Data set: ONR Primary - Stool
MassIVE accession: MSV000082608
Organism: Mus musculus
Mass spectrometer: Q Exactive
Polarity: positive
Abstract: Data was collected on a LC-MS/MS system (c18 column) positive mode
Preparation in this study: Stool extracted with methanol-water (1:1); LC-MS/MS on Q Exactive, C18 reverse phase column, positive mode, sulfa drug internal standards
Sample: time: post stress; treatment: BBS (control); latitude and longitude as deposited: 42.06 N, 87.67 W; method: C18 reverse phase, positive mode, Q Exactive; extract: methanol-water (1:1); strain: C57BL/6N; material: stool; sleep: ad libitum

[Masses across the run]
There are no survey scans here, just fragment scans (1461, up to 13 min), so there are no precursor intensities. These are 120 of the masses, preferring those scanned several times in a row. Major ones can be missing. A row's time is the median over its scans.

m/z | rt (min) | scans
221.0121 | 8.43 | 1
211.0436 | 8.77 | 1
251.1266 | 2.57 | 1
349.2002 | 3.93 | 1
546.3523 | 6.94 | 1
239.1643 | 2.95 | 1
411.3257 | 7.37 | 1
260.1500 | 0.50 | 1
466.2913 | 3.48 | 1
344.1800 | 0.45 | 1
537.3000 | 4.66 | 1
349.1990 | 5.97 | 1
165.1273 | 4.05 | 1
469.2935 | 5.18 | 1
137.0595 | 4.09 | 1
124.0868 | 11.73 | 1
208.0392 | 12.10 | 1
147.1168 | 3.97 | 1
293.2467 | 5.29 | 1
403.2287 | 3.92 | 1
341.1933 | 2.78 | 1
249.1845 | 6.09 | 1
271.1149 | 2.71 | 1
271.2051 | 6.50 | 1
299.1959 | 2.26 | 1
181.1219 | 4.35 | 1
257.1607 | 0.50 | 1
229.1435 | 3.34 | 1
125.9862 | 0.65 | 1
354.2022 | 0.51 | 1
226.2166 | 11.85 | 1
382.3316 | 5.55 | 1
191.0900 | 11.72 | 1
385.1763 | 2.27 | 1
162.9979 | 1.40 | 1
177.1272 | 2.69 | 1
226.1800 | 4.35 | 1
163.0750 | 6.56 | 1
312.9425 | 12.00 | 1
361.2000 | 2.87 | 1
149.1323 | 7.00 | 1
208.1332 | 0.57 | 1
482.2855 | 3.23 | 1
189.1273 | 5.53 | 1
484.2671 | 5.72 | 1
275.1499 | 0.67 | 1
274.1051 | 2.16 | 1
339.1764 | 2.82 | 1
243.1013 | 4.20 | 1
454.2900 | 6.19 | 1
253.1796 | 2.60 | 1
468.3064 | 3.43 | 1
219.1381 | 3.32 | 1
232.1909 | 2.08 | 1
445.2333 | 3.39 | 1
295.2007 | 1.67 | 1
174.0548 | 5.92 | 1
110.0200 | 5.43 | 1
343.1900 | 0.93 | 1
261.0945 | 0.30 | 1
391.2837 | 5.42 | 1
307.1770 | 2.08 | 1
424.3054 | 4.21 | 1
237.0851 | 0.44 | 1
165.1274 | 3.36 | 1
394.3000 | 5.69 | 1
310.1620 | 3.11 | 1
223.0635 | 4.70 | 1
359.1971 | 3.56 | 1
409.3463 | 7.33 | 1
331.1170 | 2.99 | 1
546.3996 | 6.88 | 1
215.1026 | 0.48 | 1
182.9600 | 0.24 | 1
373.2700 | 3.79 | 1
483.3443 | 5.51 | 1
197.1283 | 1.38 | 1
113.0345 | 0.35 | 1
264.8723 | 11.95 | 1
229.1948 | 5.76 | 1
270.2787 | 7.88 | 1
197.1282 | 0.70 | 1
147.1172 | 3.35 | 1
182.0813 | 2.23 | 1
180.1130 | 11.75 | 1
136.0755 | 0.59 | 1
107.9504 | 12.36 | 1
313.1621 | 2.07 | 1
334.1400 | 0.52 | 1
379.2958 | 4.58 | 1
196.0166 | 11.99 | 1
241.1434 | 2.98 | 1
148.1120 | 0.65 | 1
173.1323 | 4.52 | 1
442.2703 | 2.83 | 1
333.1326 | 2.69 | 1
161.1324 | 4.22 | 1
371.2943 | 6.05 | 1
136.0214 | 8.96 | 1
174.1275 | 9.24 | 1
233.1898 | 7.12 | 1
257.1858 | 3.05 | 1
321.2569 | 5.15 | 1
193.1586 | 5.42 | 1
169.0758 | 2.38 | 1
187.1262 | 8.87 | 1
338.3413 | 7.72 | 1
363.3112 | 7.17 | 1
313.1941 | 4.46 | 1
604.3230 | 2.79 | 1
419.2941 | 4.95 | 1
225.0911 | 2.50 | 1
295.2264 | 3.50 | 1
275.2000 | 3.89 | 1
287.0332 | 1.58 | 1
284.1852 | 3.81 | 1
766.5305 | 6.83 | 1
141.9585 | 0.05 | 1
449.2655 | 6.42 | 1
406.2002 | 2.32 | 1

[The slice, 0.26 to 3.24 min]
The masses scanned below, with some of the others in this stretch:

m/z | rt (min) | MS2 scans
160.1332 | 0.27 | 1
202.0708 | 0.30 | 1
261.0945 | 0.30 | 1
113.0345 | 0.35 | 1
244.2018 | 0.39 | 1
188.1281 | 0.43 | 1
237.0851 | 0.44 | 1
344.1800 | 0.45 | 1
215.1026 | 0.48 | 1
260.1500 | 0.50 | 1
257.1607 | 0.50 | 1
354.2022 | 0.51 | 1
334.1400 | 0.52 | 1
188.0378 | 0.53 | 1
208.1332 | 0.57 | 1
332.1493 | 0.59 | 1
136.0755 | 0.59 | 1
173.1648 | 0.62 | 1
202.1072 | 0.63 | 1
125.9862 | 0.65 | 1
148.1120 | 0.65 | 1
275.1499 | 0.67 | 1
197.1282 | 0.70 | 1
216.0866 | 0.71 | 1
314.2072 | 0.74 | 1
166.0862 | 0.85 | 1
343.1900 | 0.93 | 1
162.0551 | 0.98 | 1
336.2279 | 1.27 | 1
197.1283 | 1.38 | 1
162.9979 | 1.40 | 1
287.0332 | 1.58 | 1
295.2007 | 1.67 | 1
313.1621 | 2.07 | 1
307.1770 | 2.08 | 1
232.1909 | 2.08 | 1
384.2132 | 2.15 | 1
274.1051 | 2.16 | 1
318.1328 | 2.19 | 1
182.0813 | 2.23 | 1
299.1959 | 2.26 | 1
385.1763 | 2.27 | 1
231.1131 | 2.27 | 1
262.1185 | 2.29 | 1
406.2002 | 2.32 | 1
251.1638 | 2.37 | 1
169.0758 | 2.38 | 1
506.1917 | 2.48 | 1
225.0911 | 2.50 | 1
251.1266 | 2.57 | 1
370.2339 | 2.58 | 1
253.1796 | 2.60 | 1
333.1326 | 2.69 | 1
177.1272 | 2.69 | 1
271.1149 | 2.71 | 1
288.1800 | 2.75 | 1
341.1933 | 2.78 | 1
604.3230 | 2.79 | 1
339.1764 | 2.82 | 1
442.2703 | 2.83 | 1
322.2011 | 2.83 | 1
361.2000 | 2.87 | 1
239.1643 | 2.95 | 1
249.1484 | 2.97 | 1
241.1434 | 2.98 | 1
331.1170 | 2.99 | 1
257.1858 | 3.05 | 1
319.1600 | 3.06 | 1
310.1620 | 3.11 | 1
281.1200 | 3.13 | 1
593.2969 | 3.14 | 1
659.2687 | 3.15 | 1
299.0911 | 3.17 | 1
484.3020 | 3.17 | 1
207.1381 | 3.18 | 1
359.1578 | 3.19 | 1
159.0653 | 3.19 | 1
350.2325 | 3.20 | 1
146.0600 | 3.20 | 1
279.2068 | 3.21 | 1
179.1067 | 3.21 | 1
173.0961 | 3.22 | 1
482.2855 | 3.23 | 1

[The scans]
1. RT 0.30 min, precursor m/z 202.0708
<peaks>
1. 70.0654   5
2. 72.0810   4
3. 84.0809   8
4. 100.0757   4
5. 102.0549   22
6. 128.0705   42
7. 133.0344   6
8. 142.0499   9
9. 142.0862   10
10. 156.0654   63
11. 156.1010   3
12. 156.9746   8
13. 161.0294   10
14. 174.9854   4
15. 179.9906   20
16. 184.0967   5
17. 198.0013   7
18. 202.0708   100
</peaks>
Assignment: The ion is C8H12NO5+. Confidence 0.99.
Fragment ions:
- 202.0708: C8H12NO5+ precursor
- 156.0654: C7H10NO3+ loss of CH2O2
- 142.0499: C6H8NO3+ loss of C2H4O2
- 128.0705: C6H10NO2+ loss of C2H2O3
- 102.0549: C4H8NO2+
- 100.0757: C5H10NO+
- 84.0809: C5H10N+
- 72.0810: C4H10N+
- 70.0654: C4H8N+

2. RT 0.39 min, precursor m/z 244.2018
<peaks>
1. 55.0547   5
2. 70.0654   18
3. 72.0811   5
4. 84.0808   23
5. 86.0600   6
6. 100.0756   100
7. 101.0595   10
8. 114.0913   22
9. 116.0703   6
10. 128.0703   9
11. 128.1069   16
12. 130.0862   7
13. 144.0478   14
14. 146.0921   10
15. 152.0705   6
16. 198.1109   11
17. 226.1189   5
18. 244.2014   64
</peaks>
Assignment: Ion C12H26N3O2+, likely [M+H]+ of C12H25N3O2; structure open. Confidence 0.70.
Fragment ions:
- 244.2014: C12H26N3O2+ precursor
- 146.0921: C5H12N3O2+ loss of C7H14
- 130.0862: C6H12NO2+
- 128.1069: C7H14NO+
- 128.0703: C6H10NO2+
- 116.0703: C5H10NO2+
- 114.0913: C6H12NO+
- 101.0595: C5H9O2+
- 100.0756: C5H10NO+
- 86.0600: C4H8NO+
- 84.0808: C5H10N+
- 72.0811: C4H10N+
- 70.0654: C4H8N+
- 55.0547: C4H7+

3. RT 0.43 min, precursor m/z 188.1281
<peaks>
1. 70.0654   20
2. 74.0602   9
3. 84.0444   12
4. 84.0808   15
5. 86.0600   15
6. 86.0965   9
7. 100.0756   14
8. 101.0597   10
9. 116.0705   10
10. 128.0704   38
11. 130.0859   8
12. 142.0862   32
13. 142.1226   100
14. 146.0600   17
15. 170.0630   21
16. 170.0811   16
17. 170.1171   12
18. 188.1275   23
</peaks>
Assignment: Level 3: related to the [M+H]+ ion of a known compound, CCC=CC(=O)NC(C(=O)O)C(C)C, with -C (-12.0000 Da). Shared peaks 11, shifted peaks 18. Formula C9H17NO3, [M+H]+. Treat the relationship as a lead only.
Fragment ions:
- 188.1275: C9H18NO3+ precursor
- 170.1171: C9H16NO2+ loss of H2O
- 142.1226: C8H16NO+ loss of CH2O2
- 142.0862: C7H12NO2+ loss of C2H6O
- 128.0704: C6H10NO2+ loss of C3H8O
- 116.0705: C5H10NO2+ loss of C4H8O
- 101.0597: C5H9O2+ loss of C4H9NO
- 100.0756: C5H10NO+ loss of C4H8O2
- 86.0965: C5H12N+
- 86.0600: C4H8NO+
- 84.0808: C5H10N+
- 84.0444: C4H6NO+
- 70.0654: C4H8N+

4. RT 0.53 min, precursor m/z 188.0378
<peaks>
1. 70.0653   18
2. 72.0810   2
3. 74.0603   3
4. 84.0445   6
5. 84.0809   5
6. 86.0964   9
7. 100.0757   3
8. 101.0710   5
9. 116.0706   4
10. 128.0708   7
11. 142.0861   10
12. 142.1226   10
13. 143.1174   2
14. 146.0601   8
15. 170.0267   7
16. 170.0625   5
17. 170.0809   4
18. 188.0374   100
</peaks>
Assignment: Losses from the precursor: H2O to 170.0267. Low-mass fragments fit 128.0708 C6H10NO2+, 116.0706 C5H10NO2+, 100.0757 C5H10NO+, 84.0809 C5H10N+, 84.0445 C4H6NO+, 74.0603 C3H8NO+, 70.0653 C4H8N+. Commonly read as 84.0809 (lysine or pipecolate immonium), 84.0445 (glutamate or glutamine fragment), 70.0653 (proline immonium), though other structures fit.

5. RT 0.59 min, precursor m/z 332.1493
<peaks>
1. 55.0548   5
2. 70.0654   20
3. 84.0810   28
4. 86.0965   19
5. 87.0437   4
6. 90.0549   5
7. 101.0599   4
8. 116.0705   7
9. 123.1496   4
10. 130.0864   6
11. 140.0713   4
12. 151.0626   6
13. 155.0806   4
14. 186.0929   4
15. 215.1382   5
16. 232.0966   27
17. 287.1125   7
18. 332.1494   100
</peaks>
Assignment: Tentative composition C18H22NO5+. Confidence 0.80.
Fragment ions:
- 332.1494: C18H22NO5+ precursor
- 232.0966: C13H14NO3+
- 151.0626: C8H9NO2+•
- 140.0713: C7H10NO2+
- 130.0864: C6H12NO2+
- 116.0705: C5H10NO2+
- 101.0599: C5H9O2+
- 90.0549: C3H8NO2+
- 87.0437: C4H7O2+
- 86.0965: C5H12N+
- 84.0810: C5H10N+
- 70.0654: C4H8N+
- 55.0548: C4H7+

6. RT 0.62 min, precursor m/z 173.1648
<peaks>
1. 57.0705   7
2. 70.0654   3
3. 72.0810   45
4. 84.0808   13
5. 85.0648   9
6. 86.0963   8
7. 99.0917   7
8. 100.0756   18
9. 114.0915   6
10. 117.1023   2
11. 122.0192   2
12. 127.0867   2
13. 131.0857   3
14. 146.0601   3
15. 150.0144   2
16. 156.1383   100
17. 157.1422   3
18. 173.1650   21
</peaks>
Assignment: Ion C9H21N2O+, likely [M+H]+ of C9H20N2O; structure open. Confidence 0.96. Class: Carboximidic acids and derivatives.
Fragment ions:
- 173.1650: C9H21N2O+ precursor
- 156.1383: C9H18NO+ loss of NH3
- 114.0915: C6H12NO+ loss of C3H9N
- 100.0756: C5H10NO+ loss of C4H11N
- 99.0917: C5H11N2+ loss of C4H10O
- 86.0963: C5H12N+ loss of C4H9NO
- 85.0648: C5H9O+ loss of C4H12N2
- 84.0808: C5H10N+ loss of C4H11NO
- 72.0810: C4H10N+
- 57.0705: C4H9+

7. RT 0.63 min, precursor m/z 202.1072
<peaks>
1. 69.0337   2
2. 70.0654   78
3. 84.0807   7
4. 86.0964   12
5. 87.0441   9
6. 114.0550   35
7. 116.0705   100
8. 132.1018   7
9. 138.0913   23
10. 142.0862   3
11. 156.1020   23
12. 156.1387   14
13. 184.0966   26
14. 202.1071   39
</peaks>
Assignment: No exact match. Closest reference: 3-hydroxypentanoyl proline, CCC(O)CC(=O)N1CCCC1C(=O)O ([M+H]+ 216.1230), shifted by -14.0157 (-CH2). (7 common, 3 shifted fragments) Formula C9H15NO4, [M+H]+. Suggests one CH2 fewer (demethylated form or lower homolog). Treat the relationship as a lead only.
Fragment ions:
- 202.1071: C9H16NO4+ precursor
- 184.0966: C9H14NO3+ loss of H2O
- 156.1020: C8H14NO2+ loss of CH2O2
- 142.0862: C7H12NO2+ loss of C2H4O2
- 138.0913: C8H12NO+ loss of CH2O2 + H2O
- 116.0705: C5H10NO2+ loss of C4H6O2
- 114.0550: C5H8NO2+ loss of C4H8O2
- 87.0441: C4H7O2+
- 70.0654: C4H8N+
- 69.0337: C4H5O+

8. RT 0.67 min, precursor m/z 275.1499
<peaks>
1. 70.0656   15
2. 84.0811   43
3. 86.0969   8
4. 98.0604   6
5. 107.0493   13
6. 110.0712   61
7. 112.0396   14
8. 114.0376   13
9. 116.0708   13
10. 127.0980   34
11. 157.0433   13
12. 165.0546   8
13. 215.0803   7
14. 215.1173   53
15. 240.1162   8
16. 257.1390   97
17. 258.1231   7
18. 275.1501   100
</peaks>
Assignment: The ion is C14H19N4O2+. Confidence 0.97.
Fragment ions:
- 275.1501: C14H19N4O2+ precursor
- 258.1231: C14H16N3O2+ loss of NH3
- 257.1390: C14H17N4O+ loss of H2O
- 215.1173: C13H15N2O+ loss of CH4N2O
- 127.0980: C5H11N4+
- 116.0708: C5H10NO2+
- 112.0396: C5H6NO2+
- 110.0712: C5H8N3+
- 107.0493: C7H7O+
- 98.0604: C5H8NO+
- 86.0969: C5H12N+
- 84.0811: C5H10N+
- 70.0656: C4H8N+

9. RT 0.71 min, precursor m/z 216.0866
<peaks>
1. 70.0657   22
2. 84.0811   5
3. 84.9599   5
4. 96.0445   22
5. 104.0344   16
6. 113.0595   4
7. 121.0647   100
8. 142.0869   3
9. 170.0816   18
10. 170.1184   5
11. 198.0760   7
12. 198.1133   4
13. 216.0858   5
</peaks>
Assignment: Ion C9H14NO5+, likely [M+H]+ of C9H13NO5; structure open. Confidence 0.84.
Possible structures for C9H13NO5 [M+H]+ (probability):
- Succinyl-L-proline, O=C(O)CCC(=O)N1CCCC1C(=O)O (0.17)
- other (0.83)
Fragment ions:
- 216.0858: C9H14NO5+ precursor
- 198.0760: C9H12NO4+ loss of H2O
- 170.0816: C8H12NO3+ loss of CH2O2
- 121.0647: C8H9O+ loss of CH5NO4
- 104.0344: C3H6NO3+
- 96.0445: C5H6NO+
- 84.0811: C5H10N+
- 70.0657: C4H8N+

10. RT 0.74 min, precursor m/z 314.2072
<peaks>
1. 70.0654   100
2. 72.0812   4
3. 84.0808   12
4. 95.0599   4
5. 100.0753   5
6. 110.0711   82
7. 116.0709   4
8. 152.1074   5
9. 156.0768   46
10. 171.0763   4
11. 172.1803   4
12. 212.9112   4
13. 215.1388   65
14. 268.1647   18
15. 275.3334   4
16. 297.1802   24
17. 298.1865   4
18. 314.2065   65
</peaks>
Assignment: Ion C15H28N3O4+, likely [M+H]+ of C15H27N3O4; structure open. Confidence 0.79.
Fragment ions:
- 314.2065: C15H28N3O4+ precursor
- 297.1802: C15H25N2O4+ loss of NH3
- 268.1647: C13H22N3O3+ loss of C2H6O
- 215.1388: C10H19N2O3+ loss of C5H9NO
- 172.1803: C9H22N3+
- 171.0763: C7H11N2O3+
- 156.0768: C6H10N3O2+
- 152.1074: C9H14NO+
- 116.0709: C5H10NO2+
- 110.0711: C5H8N3+
- 100.0753: C5H10NO+
- 95.0599: C5H7N2+
- 84.0808: C5H10N+
- 70.0654: C4H8N+

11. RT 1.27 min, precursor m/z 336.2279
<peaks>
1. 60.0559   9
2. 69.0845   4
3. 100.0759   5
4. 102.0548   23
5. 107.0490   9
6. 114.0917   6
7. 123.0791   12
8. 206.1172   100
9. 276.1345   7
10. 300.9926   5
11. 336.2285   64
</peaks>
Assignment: Ion C18H30N3O3+, likely [M+H]+ of C18H29N3O3; structure open. Confidence 0.85.
Possible structures for C18H29N3O3 [M+H]+ (probability):
- CC(=O)NCCCCNCCCNC(=O)CCc1ccc(O)cc1 (in silico) (0.17)
- CC(=O)NCCCNCCCCNC(=O)CCc1ccc(O)cc1 (in silico) (0.04)
- other (0.79)
Fragment ions:
- 336.2285: C18H30N3O3+ precursor
- 206.1172: C12H16NO2+
- 123.0791: C6H9N3+•
- 114.0917: C6H12NO+
- 107.0490: C7H7O+
- 102.0548: C4H8NO2+
- 100.0759: C5H10NO+

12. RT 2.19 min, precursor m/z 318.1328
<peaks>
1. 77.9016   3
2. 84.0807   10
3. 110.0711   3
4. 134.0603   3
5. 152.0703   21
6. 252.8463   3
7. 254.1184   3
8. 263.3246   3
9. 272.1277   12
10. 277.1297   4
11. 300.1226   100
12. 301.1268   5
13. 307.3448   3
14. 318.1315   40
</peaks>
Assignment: Ion C17H20NO5+, likely [M+H]+ of C17H19NO5; structure open. Confidence 0.90.
Fragment ions:
- 318.1315: C17H20NO5+ precursor
- 300.1226: C17H18NO4+ loss of H2O
- 272.1277: C16H18NO3+ loss of CH2O2
- 152.0703: C8H10NO2+
- 84.0807: C5H10N+

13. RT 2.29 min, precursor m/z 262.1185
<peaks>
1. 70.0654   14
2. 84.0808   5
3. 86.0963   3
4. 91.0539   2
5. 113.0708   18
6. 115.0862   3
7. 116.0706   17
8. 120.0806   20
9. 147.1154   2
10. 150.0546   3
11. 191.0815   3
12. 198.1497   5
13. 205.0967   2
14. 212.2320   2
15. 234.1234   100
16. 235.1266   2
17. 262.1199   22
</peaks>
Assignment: Tentative composition C13H16N3O3+. Confidence 0.66.
Fragment ions:
- 262.1199: C13H16N3O3+ precursor
- 234.1234: C12H16N3O2+ loss of CO
- 120.0806: C8H10N+
- 116.0706: C5H10NO2+
- 113.0708: C5H9N2O+
- 84.0808: C5H10N+
- 70.0654: C4H8N+

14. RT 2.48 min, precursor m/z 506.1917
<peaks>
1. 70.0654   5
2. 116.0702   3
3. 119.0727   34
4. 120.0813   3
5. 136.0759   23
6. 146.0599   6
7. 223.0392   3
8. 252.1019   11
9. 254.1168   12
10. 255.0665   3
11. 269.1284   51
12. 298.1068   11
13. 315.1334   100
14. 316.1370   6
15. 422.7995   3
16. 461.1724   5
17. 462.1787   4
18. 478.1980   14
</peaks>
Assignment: Ion C27H28N3O7+, likely [M+H]+ of C27H27N3O7; structure open. Confidence 0.95.
Fragment ions:
- 478.1980: C26H28N3O6+ loss of CO
- 461.1724: C26H25N2O6+ loss of CH3NO
- 315.1334: C17H19N2O4+
- 298.1068: C17H16NO4+
- 269.1284: C16H17N2O2+
- 254.1168: C16H16NO2+
- 252.1019: C16H14NO2+
- 146.0599: C9H8NO+
- 136.0759: C8H10NO+
- 119.0727: C8H9N+•
- 70.0654: C4H8N+

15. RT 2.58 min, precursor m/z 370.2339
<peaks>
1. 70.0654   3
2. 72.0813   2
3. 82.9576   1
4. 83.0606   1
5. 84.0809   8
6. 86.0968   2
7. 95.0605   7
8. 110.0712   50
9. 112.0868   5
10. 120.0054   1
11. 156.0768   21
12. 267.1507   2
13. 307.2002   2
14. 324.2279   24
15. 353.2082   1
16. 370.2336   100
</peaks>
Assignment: Tentative composition C18H32N3O5+. Confidence 0.84.
Fragment ions:
- 370.2336: C18H32N3O5+ precursor
- 324.2279: C17H30N3O3+ loss of CH2O2
- 156.0768: C6H10N3O2+
- 112.0868: C5H10N3+
- 110.0712: C5H8N3+
- 95.0605: C5H7N2+
- 86.0968: C5H12N+
- 84.0809: C5H10N+
- 70.0654: C4H8N+

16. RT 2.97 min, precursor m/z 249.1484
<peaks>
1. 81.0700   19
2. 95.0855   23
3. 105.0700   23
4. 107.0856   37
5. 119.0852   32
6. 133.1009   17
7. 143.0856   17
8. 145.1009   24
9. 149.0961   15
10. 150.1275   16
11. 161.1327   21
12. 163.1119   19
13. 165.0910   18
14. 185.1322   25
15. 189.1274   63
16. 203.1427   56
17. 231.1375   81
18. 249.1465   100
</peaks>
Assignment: Level 3: C15H20O3 | [M+H]+ | parthenolide or isomer | C=C1C(=O)OC2C1CCC(C)=CCCC1(C)OC21 Alternative with the same formula: Terrecyclic Acid (C=C1C(=O)CC2C3CCC(C(=O)O)C12CC3(C)C).
Fragment ions:
- 249.1465: C15H21O3+ precursor
- 231.1375: C15H19O2+ loss of H2O
- 203.1427: C14H19O+ loss of CH2O2
- 189.1274: C13H17O+ loss of C2H4O2
- 185.1322: C14H17+ loss of CH2O2 + H2O
- 161.1327: C12H17+ loss of C3H4O3
- 145.1009: C11H13+
- 143.0856: C11H11+
- 133.1009: C10H13+
- 119.0852: C9H11+
- 107.0856: C8H11+
- 105.0700: C8H9+
- 95.0855: C7H11+
- 81.0700: C6H9+

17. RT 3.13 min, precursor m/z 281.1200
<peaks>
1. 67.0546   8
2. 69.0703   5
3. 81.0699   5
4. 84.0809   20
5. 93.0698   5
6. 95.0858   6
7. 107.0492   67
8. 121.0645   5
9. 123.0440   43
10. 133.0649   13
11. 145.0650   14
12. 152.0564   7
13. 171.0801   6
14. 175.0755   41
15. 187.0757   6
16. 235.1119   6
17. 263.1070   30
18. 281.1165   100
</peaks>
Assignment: Low-mass fragments fit 123.0440 C7H7O2+, 107.0492 C7H7O+, 95.0858 C7H11+, 93.0698 C7H9+, 81.0699 C6H9+, 69.0703 C5H9+, 67.0546 C5H7+.

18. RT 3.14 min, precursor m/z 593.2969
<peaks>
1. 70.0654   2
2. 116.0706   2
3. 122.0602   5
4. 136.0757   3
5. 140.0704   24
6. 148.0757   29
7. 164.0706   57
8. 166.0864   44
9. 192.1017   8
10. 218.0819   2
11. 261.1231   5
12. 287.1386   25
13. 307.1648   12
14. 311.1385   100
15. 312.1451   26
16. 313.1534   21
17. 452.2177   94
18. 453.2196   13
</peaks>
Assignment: Ion C32H41N4O7+, likely [M+H]+ of C32H40N4O7; structure open. Confidence 0.88.
Fragment ions:
- 452.2177: C25H30N3O5+
- 313.1534: C18H21N2O3+
- 312.1451: C15H22NO6+
- 311.1385: C18H19N2O3+
- 307.1648: C16H23N2O4+
- 287.1386: C16H19N2O3+
- 261.1231: C14H17N2O3+
- 192.1017: C11H14NO2+
- 166.0864: C9H12NO2+
- 164.0706: C9H10NO2+
- 148.0757: C9H10NO+
- 140.0704: C7H10NO2+
- 122.0602: C7H8NO+

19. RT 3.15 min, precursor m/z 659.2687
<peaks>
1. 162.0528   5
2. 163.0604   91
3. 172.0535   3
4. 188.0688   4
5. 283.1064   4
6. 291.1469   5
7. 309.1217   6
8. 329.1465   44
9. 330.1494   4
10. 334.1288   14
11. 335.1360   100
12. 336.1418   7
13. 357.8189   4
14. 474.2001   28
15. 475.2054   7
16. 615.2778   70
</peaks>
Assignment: Tentative composition C33H40N4NaO9+. Confidence 0.74. Class: Tetrapyrroles and derivatives.
Fragment ions:
- 615.2778: C32H40N4NaO7+ loss of CO2
- 334.1288: C17H20NO6+
- 309.1217: C16H18N2NaO3+
- 291.1469: C17H20N2NaO+
- 162.0528: C7H9NNaO2+

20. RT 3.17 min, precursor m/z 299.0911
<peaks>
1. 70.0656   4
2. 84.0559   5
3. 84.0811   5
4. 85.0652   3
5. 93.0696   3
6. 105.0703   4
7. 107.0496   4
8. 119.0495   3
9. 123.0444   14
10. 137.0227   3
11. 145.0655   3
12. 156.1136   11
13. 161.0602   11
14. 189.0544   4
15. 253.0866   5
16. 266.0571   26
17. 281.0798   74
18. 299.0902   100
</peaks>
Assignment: Ion C17H15O5+, likely [M+H]+ of C17H14O5; structure open. Confidence 0.88.
Fragment ions:
- 299.0902: C17H15O5+ precursor
- 281.0798: C17H13O4+ loss of H2O
- 266.0571: C16H10O4+•
- 253.0866: C16H13O3+ loss of CH2O2
- 189.0544: C11H9O3+
- 161.0602: C10H9O2+
- 137.0227: C7H5O3+
- 123.0444: C7H7O2+
- 119.0495: C8H7O+
- 107.0496: C7H7O+
- 105.0703: C8H9+
- 93.0696: C7H9+
- 85.0652: C5H9O+

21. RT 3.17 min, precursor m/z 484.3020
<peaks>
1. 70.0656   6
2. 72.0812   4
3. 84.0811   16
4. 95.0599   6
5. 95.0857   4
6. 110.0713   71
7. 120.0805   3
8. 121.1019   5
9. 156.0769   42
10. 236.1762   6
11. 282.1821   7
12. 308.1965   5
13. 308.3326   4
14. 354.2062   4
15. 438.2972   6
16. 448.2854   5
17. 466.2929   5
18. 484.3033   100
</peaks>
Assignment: Tentative composition C24H42N3O7+. Confidence 0.62.
Fragment ions:
- 484.3033: C24H42N3O7+ precursor
- 466.2929: C24H40N3O6+ loss of H2O
- 438.2972: C23H40N3O5+ loss of CH2O2
- 354.2062: C22H28NO3+
- 308.1965: C16H26N3O3+
- 282.1821: C14H24N3O3+
- 236.1762: C13H22N3O+
- 156.0769: C6H10N3O2+
- 121.1019: C9H13+
- 120.0805: C8H10N+
- 110.0713: C5H8N3+
- 95.0857: C7H11+
- 95.0599: C5H7N2+
- 84.0811: C5H10N+
- 72.0812: C4H10N+
- 70.0656: C4H8N+

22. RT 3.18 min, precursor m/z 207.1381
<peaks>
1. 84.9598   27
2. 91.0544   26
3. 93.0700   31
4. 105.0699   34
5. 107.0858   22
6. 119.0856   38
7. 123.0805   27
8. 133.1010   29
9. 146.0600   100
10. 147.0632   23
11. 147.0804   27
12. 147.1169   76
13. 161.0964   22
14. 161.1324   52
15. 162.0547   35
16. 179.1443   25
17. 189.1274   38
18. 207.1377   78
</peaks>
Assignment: The ion is C13H19O2+. Confidence 1.00.
Fragment ions:
- 207.1377: C13H19O2+ precursor
- 189.1274: C13H17O+ loss of H2O
- 161.1324: C12H17+ loss of CH2O2
- 161.0964: C11H13O+ loss of C2H6O
- 147.1169: C11H15+ loss of C2H4O2
- 147.0804: C10H11O+ loss of C3H8O
- 133.1010: C10H13+ loss of C3H6O2
- 123.0805: C8H11O+ loss of C5H8O
- 119.0856: C9H11+ loss of C4H8O2
- 107.0858: C8H11+
- 105.0699: C8H9+
- 93.0700: C7H9+
- 91.0544: C7H7+

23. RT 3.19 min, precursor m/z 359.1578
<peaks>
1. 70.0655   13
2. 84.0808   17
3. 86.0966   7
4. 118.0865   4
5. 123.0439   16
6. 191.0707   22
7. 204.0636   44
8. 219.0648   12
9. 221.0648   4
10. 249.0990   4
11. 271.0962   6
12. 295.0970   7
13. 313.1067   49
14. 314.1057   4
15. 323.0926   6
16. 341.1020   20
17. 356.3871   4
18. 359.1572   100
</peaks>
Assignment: Ion C17H24N2NaO5+, likely [M+Na]+ of C17H24N2O5; structure open. This scan alone may not settle the call. Confidence 0.71.
Fragment ions:
- 359.1572: C17H24N2NaO5+ precursor
- 271.0962: C16H15O4+
- 219.0648: C12H11O4+
- 204.0636: C9H11NNaO3+
- 191.0707: C11H11O3+
- 123.0439: C7H7O2+
- 118.0865: C5H12NO2+
- 86.0966: C5H12N+
- 84.0808: C5H10N+
- 70.0655: C4H8N+

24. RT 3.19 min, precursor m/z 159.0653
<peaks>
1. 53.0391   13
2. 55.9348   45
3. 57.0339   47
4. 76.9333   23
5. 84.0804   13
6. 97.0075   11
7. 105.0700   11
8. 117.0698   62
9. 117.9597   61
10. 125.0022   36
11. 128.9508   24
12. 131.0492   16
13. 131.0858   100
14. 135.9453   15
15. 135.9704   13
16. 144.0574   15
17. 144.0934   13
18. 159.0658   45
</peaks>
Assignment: Low-mass fragments fit 105.0700 C8H9+, 57.0339 C3H5O+, 53.0391 C4H5+.

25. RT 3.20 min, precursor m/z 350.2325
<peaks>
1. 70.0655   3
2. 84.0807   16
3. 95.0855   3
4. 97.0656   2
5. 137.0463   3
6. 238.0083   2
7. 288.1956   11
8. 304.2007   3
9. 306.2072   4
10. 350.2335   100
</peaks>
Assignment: Tentative composition C20H32NO4+. Confidence 0.73.
Possible structures for C20H31NO4 [M+H]+ (probability):
- C=C1CCCC2(C)CC3OC(=O)C(CN(C)CC4OCCO4)C3CC12 (0.34)
- other (0.66)
Fragment ions:
- 350.2335: C20H32NO4+ precursor
- 306.2072: C18H28NO3+ loss of C2H4O
- 288.1956: C18H26NO2+ loss of C2H6O2
- 137.0463: C7H7NO2+•
- 97.0656: C6H9O+
- 95.0855: C7H11+
- 84.0807: C5H10N+
- 70.0655: C4H8N+

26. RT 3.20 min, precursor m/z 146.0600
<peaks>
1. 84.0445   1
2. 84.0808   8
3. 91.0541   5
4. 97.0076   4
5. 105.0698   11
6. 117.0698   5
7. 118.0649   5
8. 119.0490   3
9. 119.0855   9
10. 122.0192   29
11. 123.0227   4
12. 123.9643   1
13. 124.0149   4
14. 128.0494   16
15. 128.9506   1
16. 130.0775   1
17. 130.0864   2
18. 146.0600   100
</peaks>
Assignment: The ion is C9H8NO+.

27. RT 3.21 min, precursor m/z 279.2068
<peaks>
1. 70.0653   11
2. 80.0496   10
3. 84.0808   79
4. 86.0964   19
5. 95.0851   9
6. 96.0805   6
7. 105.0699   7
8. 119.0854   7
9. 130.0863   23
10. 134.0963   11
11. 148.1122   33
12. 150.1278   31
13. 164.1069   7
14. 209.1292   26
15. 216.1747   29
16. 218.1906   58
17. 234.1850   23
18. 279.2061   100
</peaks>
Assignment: Tentative composition C16H27N2O2+. This scan alone may not settle the call. Confidence 0.75.
Fragment ions:
- 279.2061: C16H27N2O2+ precursor
- 234.1850: C15H24NO+ loss of CH3NO
- 218.1906: C15H24N+ loss of CH3NO2
- 216.1747: C15H22N+ loss of CH5NO2
- 209.1292: C11H17N2O2+ loss of C5H10
- 164.1069: C10H14NO+
- 150.1278: C10H16N+
- 148.1122: C10H14N+
- 134.0963: C9H12N+
- 130.0863: C6H12NO2+
- 119.0854: C9H11+
- 105.0699: C8H9+
- 96.0805: C6H10N+
- 95.0851: C7H11+
- 86.0964: C5H12N+
- 84.0808: C5H10N+
- 80.0496: C5H6N+
- 70.0653: C4H8N+

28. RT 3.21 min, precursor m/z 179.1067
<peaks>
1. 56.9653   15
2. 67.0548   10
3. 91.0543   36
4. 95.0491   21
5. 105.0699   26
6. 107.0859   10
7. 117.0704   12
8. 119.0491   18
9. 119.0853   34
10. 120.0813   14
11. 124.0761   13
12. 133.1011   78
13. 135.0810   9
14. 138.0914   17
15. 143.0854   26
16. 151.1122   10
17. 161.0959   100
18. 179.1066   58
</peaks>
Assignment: Tentative formulas, best first: C11H15O2+, score 0.95. Under C11H15O2+: fragment formulas: 161.0959 C11H13O+, 151.1122 C10H15O+, 143.0854 C11H11+, 135.0810 C9H11O+, 133.1011 C10H13+, 119.0853 C9H11+, 119.0491 C8H7O+, 117.0704 C9H9+, 107.0859 C8H11+, 105.0699 C8H9+, 95.0491 C6H7O+, 91.0543 C7H7+, 67.0548 C5H7+. Losses from the precursor: H2O to 161.0959, 2 H2O to 143.0854, CH2O2 to 133.1011, C2H4O2 to 119.0853.

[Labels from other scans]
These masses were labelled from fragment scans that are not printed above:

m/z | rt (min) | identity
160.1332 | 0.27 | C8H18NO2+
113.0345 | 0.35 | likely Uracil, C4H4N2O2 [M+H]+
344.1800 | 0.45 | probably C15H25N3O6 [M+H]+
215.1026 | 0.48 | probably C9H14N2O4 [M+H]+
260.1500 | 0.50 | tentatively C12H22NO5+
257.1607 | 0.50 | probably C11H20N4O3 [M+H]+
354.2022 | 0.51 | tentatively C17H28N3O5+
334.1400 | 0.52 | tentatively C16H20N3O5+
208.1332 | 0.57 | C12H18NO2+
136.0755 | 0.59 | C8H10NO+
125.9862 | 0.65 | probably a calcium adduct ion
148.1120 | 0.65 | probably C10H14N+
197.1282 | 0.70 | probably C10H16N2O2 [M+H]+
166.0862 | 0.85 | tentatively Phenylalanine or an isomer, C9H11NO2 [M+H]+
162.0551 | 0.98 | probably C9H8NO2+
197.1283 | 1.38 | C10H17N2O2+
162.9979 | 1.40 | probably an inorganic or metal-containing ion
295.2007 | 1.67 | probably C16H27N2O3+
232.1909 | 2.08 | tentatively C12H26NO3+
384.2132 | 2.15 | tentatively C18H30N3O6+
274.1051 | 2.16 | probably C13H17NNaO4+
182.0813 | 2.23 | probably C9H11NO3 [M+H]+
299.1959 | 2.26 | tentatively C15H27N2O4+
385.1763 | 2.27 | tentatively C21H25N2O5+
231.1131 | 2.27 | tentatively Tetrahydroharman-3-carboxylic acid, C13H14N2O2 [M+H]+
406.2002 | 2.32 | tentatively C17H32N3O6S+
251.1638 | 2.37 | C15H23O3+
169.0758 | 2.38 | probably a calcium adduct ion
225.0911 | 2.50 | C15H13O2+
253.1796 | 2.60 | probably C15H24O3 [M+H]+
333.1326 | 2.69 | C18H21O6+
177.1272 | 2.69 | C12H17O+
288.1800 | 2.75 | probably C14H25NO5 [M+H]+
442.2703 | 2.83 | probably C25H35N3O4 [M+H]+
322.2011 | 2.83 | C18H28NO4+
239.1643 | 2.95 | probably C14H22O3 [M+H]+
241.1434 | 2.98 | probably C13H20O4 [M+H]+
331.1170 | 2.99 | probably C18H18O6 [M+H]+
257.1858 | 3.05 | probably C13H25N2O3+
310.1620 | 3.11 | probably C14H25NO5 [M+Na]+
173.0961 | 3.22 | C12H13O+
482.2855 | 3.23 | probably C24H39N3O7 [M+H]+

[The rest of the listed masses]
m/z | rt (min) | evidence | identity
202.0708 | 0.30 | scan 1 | C8H12NO5+
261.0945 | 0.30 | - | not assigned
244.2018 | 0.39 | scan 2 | probably C12H25N3O2 [M+H]+
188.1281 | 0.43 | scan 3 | probably C9H17NO3 [M+H]+
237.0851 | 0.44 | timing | probably [M+Na]+ of the molecule that gives 215.1026 (C9H14N2O4)
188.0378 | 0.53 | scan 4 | not assigned
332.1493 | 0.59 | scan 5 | tentatively C18H22NO5+
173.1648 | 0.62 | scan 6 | probably C9H20N2O [M+H]+
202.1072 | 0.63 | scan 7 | probably C9H15NO4 [M+H]+
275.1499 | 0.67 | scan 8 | C14H19N4O2+
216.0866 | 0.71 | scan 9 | probably C9H13NO5 [M+H]+
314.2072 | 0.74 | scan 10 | probably C15H27N3O4 [M+H]+
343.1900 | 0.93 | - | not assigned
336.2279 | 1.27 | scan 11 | probably C18H29N3O3 [M+H]+
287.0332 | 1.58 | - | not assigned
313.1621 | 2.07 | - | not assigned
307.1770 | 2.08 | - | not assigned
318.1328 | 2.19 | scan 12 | probably C17H19NO5 [M+H]+
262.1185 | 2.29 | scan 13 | tentatively C13H16N3O3+
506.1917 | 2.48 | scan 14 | probably C27H27N3O7 [M+H]+
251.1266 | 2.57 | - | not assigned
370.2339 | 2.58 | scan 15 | tentatively C18H32N3O5+
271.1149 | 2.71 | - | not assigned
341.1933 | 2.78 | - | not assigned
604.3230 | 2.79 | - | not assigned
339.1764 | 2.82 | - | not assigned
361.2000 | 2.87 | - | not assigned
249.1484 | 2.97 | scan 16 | tentatively parthenolide or an isomer, C15H20O3 [M+H]+
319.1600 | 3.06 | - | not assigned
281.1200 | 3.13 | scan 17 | not assigned
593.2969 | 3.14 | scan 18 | probably C32H40N4O7 [M+H]+
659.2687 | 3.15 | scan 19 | tentatively C33H40N4NaO9+
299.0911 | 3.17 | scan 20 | probably C17H14O5 [M+H]+
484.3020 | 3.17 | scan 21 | tentatively C24H42N3O7+
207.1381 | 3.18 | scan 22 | C13H19O2+
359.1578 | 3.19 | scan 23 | probably C17H24N2O5 [M+Na]+
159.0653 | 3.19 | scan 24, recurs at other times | not assigned (perhaps background, or a peak's tail)
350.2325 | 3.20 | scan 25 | tentatively C20H32NO4+
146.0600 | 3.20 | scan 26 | probably C9H8NO+
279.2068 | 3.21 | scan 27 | tentatively C16H27N2O2+
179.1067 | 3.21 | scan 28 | not assigned

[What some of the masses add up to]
- At 0.48 min, 2 masses probably come from one molecule, C9H14N2O4: 215.1026 [M+H]+ and 237.0851 [M+Na]+.